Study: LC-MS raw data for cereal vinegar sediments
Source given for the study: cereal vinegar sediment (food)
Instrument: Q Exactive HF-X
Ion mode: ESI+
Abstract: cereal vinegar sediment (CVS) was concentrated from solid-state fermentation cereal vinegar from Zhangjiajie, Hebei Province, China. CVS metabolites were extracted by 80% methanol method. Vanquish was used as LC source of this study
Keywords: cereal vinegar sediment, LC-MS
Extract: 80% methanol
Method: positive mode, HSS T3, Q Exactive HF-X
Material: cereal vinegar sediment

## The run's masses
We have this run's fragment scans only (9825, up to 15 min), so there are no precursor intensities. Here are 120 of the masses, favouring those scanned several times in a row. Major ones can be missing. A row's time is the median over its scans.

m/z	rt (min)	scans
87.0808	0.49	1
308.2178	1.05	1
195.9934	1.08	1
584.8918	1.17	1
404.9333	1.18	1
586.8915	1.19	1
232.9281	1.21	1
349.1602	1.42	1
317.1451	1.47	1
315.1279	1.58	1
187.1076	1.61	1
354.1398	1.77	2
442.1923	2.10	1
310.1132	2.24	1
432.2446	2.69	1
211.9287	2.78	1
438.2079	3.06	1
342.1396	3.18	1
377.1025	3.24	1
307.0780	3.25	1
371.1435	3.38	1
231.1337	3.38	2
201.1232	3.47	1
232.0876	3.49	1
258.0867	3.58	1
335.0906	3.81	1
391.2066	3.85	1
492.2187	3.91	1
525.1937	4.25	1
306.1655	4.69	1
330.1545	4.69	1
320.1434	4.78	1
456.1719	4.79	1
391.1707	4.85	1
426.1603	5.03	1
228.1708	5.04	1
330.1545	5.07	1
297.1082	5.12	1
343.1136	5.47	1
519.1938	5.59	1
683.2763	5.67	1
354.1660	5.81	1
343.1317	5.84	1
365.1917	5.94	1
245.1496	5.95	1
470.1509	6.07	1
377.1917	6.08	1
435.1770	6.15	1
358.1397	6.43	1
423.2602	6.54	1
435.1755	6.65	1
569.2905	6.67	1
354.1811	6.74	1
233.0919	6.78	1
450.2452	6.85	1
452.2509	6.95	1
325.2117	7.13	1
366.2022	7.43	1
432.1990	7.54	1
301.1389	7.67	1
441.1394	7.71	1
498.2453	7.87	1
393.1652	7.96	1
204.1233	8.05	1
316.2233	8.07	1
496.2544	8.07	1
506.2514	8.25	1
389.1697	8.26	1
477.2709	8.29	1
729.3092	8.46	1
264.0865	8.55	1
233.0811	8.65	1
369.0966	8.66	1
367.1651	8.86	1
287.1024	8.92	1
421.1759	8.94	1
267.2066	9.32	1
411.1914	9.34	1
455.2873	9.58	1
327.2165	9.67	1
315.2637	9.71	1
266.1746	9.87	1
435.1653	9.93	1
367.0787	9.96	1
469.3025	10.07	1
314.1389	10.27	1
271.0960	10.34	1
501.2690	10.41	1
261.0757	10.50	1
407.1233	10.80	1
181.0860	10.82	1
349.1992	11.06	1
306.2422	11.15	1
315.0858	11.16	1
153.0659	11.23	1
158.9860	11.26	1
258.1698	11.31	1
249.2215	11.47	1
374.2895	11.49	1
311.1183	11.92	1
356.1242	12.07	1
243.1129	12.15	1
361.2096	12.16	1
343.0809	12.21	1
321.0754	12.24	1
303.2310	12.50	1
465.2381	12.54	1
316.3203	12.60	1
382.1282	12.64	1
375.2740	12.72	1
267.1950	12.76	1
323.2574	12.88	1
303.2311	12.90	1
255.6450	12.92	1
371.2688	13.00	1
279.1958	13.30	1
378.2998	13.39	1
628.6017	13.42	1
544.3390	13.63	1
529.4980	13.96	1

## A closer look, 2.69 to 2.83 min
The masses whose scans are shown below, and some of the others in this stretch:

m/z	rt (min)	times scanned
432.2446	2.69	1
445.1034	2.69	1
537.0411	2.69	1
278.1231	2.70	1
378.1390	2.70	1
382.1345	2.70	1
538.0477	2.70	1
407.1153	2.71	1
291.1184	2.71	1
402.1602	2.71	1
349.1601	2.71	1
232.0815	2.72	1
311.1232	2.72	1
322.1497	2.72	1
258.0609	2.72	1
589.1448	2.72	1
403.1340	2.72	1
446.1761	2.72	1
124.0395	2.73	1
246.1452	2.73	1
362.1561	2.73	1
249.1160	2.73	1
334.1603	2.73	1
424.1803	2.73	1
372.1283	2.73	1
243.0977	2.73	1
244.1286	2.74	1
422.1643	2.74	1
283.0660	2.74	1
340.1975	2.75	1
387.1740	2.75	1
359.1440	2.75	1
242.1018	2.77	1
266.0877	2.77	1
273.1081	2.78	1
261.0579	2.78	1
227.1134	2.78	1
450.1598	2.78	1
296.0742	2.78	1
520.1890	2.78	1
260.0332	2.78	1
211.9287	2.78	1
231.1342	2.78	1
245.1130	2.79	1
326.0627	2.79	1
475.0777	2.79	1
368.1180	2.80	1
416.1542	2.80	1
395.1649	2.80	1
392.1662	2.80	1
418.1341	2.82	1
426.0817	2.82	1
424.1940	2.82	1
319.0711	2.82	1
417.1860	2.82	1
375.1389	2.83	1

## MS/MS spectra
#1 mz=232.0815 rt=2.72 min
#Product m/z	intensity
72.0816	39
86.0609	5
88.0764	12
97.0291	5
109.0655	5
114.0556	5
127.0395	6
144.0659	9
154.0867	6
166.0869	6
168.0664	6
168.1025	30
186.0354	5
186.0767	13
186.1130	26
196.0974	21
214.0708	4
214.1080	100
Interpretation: Ion formula C9H14NO6+; adduct and structure open.

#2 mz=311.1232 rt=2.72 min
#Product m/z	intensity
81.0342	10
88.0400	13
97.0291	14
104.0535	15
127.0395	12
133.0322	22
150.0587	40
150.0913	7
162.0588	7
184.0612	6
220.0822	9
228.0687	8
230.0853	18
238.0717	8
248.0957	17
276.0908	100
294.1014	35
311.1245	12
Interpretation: Tentative composition C14H19N2O6+. This scan alone may not settle the call. Much of the strong signal is not assigned to this ion.

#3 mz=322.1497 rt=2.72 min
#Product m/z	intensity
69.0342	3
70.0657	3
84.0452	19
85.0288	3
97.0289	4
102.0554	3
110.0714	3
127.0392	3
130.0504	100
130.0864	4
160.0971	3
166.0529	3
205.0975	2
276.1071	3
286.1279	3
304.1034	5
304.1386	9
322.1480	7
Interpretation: Tentative composition C13H24NO8+. Estimated probability 0.64.
Ranked candidates for C13H23NO8 [M+H]+: 11% CC(C)(C)OC(=O)NC(CCC(=O)OCC(O)CO)C(=O)O (in silico) | 89% none of these
Assigned peaks: 322.1480 C13H24NO8+ (precursor) | 130.0864 C6H12NO2+ loss of C7H12O6 | 130.0504 C5H8NO3+ loss of C8H16O5 | 97.0289 C5H5O2+ | 84.0452 C4H6NO+

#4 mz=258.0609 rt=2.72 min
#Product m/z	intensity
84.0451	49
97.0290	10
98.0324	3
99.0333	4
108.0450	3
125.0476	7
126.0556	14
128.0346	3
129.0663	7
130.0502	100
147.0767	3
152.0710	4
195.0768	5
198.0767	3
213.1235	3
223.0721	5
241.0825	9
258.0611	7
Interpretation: Tentative composition C10H12NO7+. Estimated probability 0.53.
Assigned peaks: 258.0611 C10H12NO7+ (precursor) | 130.0502 C5H8NO3+ loss of C5H4O4 | 126.0556 C6H8NO2+ loss of C4H4O5 | 97.0290 C5H5O2+ loss of C5H7NO5 | 84.0451 C4H6NO+ loss of C6H6O6

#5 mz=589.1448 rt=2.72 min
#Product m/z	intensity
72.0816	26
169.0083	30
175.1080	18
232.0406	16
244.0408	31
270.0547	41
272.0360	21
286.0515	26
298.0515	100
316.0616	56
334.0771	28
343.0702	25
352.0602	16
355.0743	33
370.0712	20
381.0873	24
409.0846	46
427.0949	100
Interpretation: Neutral losses: C6H10O5 to 427.0949, C6H12O6 to 409.0846. Fragments with one fitting formula: 72.0816 C4H10N+.

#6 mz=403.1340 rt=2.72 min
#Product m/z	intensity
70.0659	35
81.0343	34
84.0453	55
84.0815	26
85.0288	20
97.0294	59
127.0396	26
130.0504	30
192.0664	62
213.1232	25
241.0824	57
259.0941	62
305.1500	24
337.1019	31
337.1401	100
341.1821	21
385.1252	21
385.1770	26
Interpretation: Neutral losses: H2O to 385.1252, C6H10O5 to 241.0824. Tentative formulas, best first: C16H23N2O10+ 0.62. If right, neutral C16H22N2O10, [M+H]+. Assuming C16H23N2O10+: peaks explained: 385.1252 C16H21N2O9+, 259.0941 C10H15N2O6+, 241.0824 C10H13N2O5+, 192.0664 C10H10NO3+, 130.0504 C5H8NO3+, 127.0396 C6H7O3+, 97.0294 C5H5O2+, 85.0288 C4H5O2+, 84.0815 C5H10N+, 84.0453 C4H6NO+, 81.0343 C5H5O+, 70.0659 C4H8N+.

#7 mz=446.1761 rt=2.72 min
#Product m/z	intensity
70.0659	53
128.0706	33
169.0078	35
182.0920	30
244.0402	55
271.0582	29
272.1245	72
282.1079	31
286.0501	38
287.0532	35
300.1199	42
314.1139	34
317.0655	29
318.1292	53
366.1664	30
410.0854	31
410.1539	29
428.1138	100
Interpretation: Neutral losses: C6H10O4 to 300.1199. Fragments with one fitting formula: 70.0659 C4H8N+. Commonly read as 70.0659 (proline immonium), though other structures fit.

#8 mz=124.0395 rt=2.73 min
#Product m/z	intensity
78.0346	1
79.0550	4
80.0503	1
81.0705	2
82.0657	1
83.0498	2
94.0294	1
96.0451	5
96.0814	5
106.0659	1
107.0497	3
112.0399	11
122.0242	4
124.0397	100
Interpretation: Ion formula C6H6NO2+; adduct and structure open. This scan alone may not settle the call.

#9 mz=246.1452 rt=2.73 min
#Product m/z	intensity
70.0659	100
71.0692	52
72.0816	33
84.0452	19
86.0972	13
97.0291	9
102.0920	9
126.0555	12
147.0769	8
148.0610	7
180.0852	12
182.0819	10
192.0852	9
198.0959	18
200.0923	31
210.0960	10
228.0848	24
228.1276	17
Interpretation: Fragments with one fitting formula: 147.0769 C5H11N2O3+, 126.0555 C6H8NO2+, 102.0920 C5H12NO+, 97.0291 C5H5O2+, 86.0972 C5H12N+, 84.0452 C4H6NO+, 72.0816 C4H10N+, 70.0659 C4H8N+. Commonly read as 84.0452 (glutamate or glutamine fragment), 70.0659 (proline immonium), though other structures fit.

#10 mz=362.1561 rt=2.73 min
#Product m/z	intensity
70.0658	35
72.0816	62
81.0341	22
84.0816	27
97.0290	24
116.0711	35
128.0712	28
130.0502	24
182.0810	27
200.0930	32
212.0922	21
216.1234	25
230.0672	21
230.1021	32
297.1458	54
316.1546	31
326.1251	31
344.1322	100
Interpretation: Fragments with one fitting formula: 130.0502 C5H8NO3+, 128.0712 C6H10NO2+, 116.0711 C5H10NO2+, 97.0290 C5H5O2+, 84.0816 C5H10N+, 81.0341 C5H5O+, 72.0816 C4H10N+, 70.0658 C4H8N+. Commonly read as 84.0816 (lysine or pipecolate immonium), 70.0658 (proline immonium), though other structures fit.

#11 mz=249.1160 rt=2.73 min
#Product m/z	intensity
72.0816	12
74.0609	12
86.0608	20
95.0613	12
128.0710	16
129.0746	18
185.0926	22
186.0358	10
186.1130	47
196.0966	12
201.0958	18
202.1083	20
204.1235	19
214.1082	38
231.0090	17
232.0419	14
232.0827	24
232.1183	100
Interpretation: Fragments with one fitting formula: 95.0613 C5H7N2+.

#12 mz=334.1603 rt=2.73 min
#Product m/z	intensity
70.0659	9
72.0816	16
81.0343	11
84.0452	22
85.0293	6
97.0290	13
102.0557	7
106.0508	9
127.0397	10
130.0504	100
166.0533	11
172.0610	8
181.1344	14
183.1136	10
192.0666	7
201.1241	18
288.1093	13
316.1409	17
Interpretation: C13H24N3O7+; most likely C13H23N3O7 as [M+H]+. No structure assigned. Estimated probability 0.98.
Assigned peaks: 288.1093 C12H18NO7+ loss of CH6N2 | 201.1241 C9H17N2O3+ loss of C4H7NO4 | 192.0666 C10H10NO3+ | 183.1136 C9H15N2O2+ loss of C4H9NO5 | 181.1344 C10H17N2O+ loss of C3H7NO6 | 172.0610 C7H10NO4+ loss of C6H14N2O3 | 166.0533 C11H6N2+• | 130.0504 C5H8NO3+ | 127.0397 C6H7O3+ | 106.0508 C3H8NO3+ | 102.0557 C4H8NO2+ | 97.0290 C5H5O2+ | 85.0293 C4H5O2+ | 84.0452 C4H6NO+ | 81.0343 C5H5O+ | 72.0816 C4H10N+ | 70.0659 C4H8N+

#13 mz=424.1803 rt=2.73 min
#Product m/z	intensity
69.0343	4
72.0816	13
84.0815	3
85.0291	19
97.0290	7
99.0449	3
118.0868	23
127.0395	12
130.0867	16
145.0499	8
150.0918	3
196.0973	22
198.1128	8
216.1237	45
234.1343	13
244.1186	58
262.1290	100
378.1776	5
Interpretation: Ion formula C17H30NO11+; adduct and structure open. Estimated probability 1.00.
Assigned peaks: 378.1776 C16H28NO9+ loss of CH2O2 | 262.1290 C11H20NO6+ loss of C6H10O5 | 244.1186 C11H18NO5+ loss of C6H12O6 | 234.1343 C10H20NO5+ loss of C7H10O6 | 216.1237 C10H18NO4+ | 198.1128 C10H16NO3+ | 196.0973 C10H14NO3+ | 145.0499 C6H9O4+ | 130.0867 C6H12NO2+ | 127.0395 C6H7O3+ | 118.0868 C5H12NO2+ | 97.0290 C5H5O2+ | 85.0291 C4H5O2+ | 72.0816 C4H10N+ | 69.0343 C4H5O+

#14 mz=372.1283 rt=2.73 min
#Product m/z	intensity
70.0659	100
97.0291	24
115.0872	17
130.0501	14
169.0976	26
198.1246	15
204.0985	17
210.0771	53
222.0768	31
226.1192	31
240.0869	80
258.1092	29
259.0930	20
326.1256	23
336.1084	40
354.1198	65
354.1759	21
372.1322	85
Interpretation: Tentative composition C16H22NO9+. Estimated probability 0.51.
Assigned peaks: 372.1322 C16H22NO9+ (precursor) | 354.1198 C16H20NO8+ loss of H2O | 336.1084 C16H18NO7+ loss of 2 H2O | 326.1256 C15H20NO7+ loss of CH2O2 | 240.0869 C11H14NO5+ loss of C5H8O4 | 222.0768 C11H12NO4+ loss of C5H10O5 | 210.0771 C10H12NO4+ loss of C6H10O5 | 130.0501 C5H8NO3+ | 97.0291 C5H5O2+ | 70.0659 C4H8N+

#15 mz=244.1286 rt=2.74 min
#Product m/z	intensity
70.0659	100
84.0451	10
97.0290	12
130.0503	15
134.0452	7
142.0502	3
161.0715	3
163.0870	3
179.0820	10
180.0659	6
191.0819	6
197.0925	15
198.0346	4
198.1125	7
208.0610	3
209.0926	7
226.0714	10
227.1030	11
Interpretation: Tentative composition C10H18N3O4+. Estimated probability 0.84.
Assigned peaks: 227.1030 C10H15N2O4+ loss of NH3 | 209.0926 C10H13N2O3+ loss of H2O + NH3 | 197.0925 C9H13N2O3+ loss of CH5NO | 191.0819 C10H11N2O2+ loss of 2 H2O + NH3 | 180.0659 C9H10NO3+ | 179.0820 C9H11N2O2+ | 134.0452 C4H8NO4+ loss of C6H10N2 | 130.0503 C5H8NO3+ loss of C5H10N2O | 97.0290 C5H5O2+ loss of C5H13N3O2 | 84.0451 C4H6NO+ loss of C6H12N2O3 | 70.0659 C4H8N+ loss of C6H10N2O4

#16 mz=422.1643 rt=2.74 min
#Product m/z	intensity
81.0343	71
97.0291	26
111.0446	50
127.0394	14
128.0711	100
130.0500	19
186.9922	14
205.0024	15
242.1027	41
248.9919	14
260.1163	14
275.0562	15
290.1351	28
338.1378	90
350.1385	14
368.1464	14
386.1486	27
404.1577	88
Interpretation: Neutral losses: C6H12O6 to 242.1027. Fragments with one fitting formula: 130.0500 C5H8NO3+, 128.0711 C6H10NO2+, 127.0394 C6H7O3+, 111.0446 C6H7O2+, 97.0291 C5H5O2+, 81.0343 C5H5O+.

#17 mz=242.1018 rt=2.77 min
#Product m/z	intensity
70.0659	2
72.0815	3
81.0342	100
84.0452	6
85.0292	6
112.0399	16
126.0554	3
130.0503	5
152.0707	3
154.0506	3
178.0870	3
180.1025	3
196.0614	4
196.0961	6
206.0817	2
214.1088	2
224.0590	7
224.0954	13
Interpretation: C11H16NO5+; most likely C11H15NO5 as [M+H]+. No structure assigned. Estimated probability 0.85.
Ranked candidates for C11H15NO5 [M+H]+: 7% O=C(O)CCCC(NCc1ccco1)C(=O)O | 5% CC(=O)OC(C)C(NCc1ccco1)C(=O)O | 88% none of these
Assigned peaks: 130.0503 C5H8NO3+ loss of C6H8O2 | 112.0399 C5H6NO2+ loss of C6H10O3 | 85.0292 C4H5O2+ loss of C7H11NO3 | 84.0452 C4H6NO+ loss of C7H10O4 | 81.0342 C5H5O+ loss of C6H11NO4

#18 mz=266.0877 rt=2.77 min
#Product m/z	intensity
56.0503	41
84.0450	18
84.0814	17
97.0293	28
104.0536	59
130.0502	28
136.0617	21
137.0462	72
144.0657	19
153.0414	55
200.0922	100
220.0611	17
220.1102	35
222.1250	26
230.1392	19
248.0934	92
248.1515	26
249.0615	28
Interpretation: Neutral losses: NH3 to 249.0615, C5H7NO3 to 137.0462. Fragments with one fitting formula: 144.0657 C6H10NO3+, 137.0462 C5H5N4O+, 130.0502 C5H8NO3+, 97.0293 C5H5O2+, 84.0450 C4H6NO+, 56.0503 C3H6N+. Commonly read as 84.0450 (glutamate or glutamine fragment), though other structures fit.

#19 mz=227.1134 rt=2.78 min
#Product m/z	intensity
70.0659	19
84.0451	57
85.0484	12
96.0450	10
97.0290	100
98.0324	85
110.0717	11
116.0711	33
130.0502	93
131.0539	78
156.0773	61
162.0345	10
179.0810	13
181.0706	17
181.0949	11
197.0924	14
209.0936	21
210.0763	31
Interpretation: Tentatively Alanylhistidine, CC(N)C(=O)NC(Cc1cnc[nH]1)C(=O)O or a related isomer (C9H14N4O3, [M+H]+). Estimated probability 0.50.
Ranked candidates for C9H14N4O3 [M+H]+: 16% Alanylhistidine, CC(N)C(=O)NC(Cc1cnc[nH]1)C(=O)O | 84% none of these
Assigned peaks: 156.0773 C6H10N3O2+ loss of C3H5NO | 130.0502 C5H8NO3+ loss of C4H7N3 | 116.0711 C5H10NO2+ loss of C4H5N3O | 110.0717 C5H8N3+ loss of C4H7NO3 | 97.0290 C5H5O2+ loss of C4H10N4O | 96.0450 C5H6NO+ loss of C4H9N3O2 | 84.0451 C4H6NO+ loss of C5H9N3O2 | 70.0659 C4H8N+ loss of C5H7N3O3

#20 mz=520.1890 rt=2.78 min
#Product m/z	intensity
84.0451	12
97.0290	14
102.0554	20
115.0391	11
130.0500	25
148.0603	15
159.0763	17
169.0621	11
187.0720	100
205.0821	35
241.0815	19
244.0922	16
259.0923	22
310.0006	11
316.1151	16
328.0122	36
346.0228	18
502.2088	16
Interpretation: Fragments with one fitting formula: 169.0621 C7H9N2O3+, 130.0500 C5H8NO3+, 115.0391 C5H7O3+, 102.0554 C4H8NO2+, 97.0290 C5H5O2+, 84.0451 C4H6NO+.

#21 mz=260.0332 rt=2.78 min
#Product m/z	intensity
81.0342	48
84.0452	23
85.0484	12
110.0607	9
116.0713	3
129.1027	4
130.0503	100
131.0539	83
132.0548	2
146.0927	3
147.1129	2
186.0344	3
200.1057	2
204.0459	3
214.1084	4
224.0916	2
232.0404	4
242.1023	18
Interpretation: Fragments with one fitting formula: 130.0503 C5H8NO3+, 110.0607 C6H8NO+, 84.0452 C4H6NO+, 81.0342 C5H5O+. Commonly read as 84.0452 (glutamate or glutamine fragment), though other structures fit.

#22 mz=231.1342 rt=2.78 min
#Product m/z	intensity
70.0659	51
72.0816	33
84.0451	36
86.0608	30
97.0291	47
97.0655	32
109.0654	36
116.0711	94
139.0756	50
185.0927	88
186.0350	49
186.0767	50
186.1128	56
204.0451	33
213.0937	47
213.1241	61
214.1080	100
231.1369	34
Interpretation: Ion formula C10H19N2O4+; adduct and structure open. Estimated probability 1.00.
Assigned peaks: 231.1369 C10H19N2O4+ (precursor) | 214.1080 C10H16NO4+ loss of NH3 | 213.1241 C10H17N2O3+ loss of H2O | 186.1128 C9H16NO3+ loss of CH3NO | 186.0767 C8H12NO4+ loss of C2H7N | 185.0927 C8H13N2O3+ loss of C2H6O | 139.0756 C8H11O2+ loss of C2H8N2O2 | 116.0711 C5H10NO2+ loss of C5H9NO2 | 109.0654 C7H9O+ loss of C3H10N2O3 | 97.0655 C6H9O+ loss of C4H10N2O3 | 97.0291 C5H5O2+ loss of C5H14N2O2 | 86.0608 C4H8NO+ loss of C6H11NO3 | 84.0451 C4H6NO+ loss of C6H13NO3 | 72.0816 C4H10N+ loss of C6H9NO4 | 70.0659 C4H8N+ loss of C6H11NO4

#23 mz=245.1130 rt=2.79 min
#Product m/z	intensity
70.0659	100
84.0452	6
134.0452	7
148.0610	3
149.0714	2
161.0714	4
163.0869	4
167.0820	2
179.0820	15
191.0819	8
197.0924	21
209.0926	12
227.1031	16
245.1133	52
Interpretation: Ion formula C10H17N2O5+; adduct and structure open. Estimated probability 1.00. Class: Carboxylic acids and derivatives.
Assigned peaks: 245.1133 C10H17N2O5+ (precursor) | 227.1031 C10H15N2O4+ loss of H2O | 209.0926 C10H13N2O3+ loss of 2 H2O | 197.0924 C9H13N2O3+ loss of CH4O2 | 191.0819 C10H11N2O2+ loss of 3 H2O | 179.0820 C9H11N2O2+ | 134.0452 C4H8NO4+ loss of C6H9NO | 84.0452 C4H6NO+ loss of C6H11NO4 | 70.0659 C4H8N+ loss of C6H9NO5

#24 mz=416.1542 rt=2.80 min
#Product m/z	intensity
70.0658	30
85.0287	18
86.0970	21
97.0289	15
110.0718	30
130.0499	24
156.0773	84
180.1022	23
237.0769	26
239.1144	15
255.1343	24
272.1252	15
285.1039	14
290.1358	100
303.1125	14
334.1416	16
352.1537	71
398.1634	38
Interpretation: Fragments with one fitting formula: 156.0773 C6H10N3O2+, 130.0499 C5H8NO3+, 110.0718 C5H8N3+, 97.0289 C5H5O2+, 86.0970 C5H12N+, 85.0287 C4H5O2+, 70.0658 C4H8N+. Commonly read as 110.0718 (histidine immonium), 86.0970 (leucine or isoleucine immonium), 70.0658 (proline immonium), though other structures fit.

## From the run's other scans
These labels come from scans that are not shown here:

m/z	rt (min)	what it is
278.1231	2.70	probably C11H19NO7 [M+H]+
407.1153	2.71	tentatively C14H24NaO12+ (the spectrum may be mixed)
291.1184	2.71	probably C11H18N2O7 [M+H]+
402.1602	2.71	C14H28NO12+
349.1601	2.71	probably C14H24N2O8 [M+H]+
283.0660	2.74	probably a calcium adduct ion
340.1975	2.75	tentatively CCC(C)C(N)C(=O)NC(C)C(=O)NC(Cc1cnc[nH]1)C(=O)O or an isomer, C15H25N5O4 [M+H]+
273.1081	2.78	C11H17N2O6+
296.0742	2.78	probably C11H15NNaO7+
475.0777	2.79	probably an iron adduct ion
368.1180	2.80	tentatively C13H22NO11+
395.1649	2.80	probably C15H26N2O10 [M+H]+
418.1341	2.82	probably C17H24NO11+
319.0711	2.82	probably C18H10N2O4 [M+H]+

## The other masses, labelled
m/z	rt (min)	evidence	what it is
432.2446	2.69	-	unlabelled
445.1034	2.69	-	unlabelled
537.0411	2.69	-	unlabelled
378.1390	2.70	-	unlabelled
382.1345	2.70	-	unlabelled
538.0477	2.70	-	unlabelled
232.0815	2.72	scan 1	probably C9H14NO6+
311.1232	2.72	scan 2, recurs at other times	tentatively C14H19N2O6+ (the spectrum may be mixed) (perhaps background, or a peak's tail)
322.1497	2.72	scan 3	tentatively C13H24NO8+
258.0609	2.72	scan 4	tentatively C10H12NO7+
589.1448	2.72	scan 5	unlabelled
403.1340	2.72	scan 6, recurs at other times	unlabelled (perhaps background, or a peak's tail)
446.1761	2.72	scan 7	unlabelled
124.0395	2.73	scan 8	probably C6H6NO2+
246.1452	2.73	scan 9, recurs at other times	unlabelled (perhaps background, or a peak's tail)
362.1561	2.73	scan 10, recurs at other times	unlabelled (perhaps background, or a peak's tail)
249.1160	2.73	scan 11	unlabelled
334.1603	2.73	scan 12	probably C13H23N3O7 [M+H]+
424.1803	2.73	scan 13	C17H30NO11+
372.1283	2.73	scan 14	tentatively C16H22NO9+
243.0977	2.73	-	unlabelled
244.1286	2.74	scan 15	tentatively C10H18N3O4+
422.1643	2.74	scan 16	unlabelled
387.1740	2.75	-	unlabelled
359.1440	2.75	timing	probably [M+H-2H2O]+ of the molecule that gives 395.1649 (C15H26N2O10)
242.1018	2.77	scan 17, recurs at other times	probably C11H15NO5 [M+H]+ (perhaps background, or a peak's tail)
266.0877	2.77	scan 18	unlabelled
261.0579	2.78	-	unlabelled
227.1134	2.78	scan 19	tentatively Alanylhistidine or an isomer, C9H14N4O3 [M+H]+
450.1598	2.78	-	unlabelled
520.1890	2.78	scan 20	unlabelled
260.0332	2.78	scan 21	unlabelled
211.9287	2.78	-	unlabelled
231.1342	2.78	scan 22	C10H19N2O4+
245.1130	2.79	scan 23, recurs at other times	C10H17N2O5+ (perhaps background, or a peak's tail)
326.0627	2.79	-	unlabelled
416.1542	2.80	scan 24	unlabelled
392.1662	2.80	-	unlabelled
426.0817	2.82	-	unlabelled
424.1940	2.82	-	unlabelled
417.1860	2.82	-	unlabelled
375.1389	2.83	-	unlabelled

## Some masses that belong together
- At 2.80 min, 2 masses probably come from one molecule, C15H26N2O10: 395.1649 [M+H]+ and 359.1440 [M+H-2H2O]+.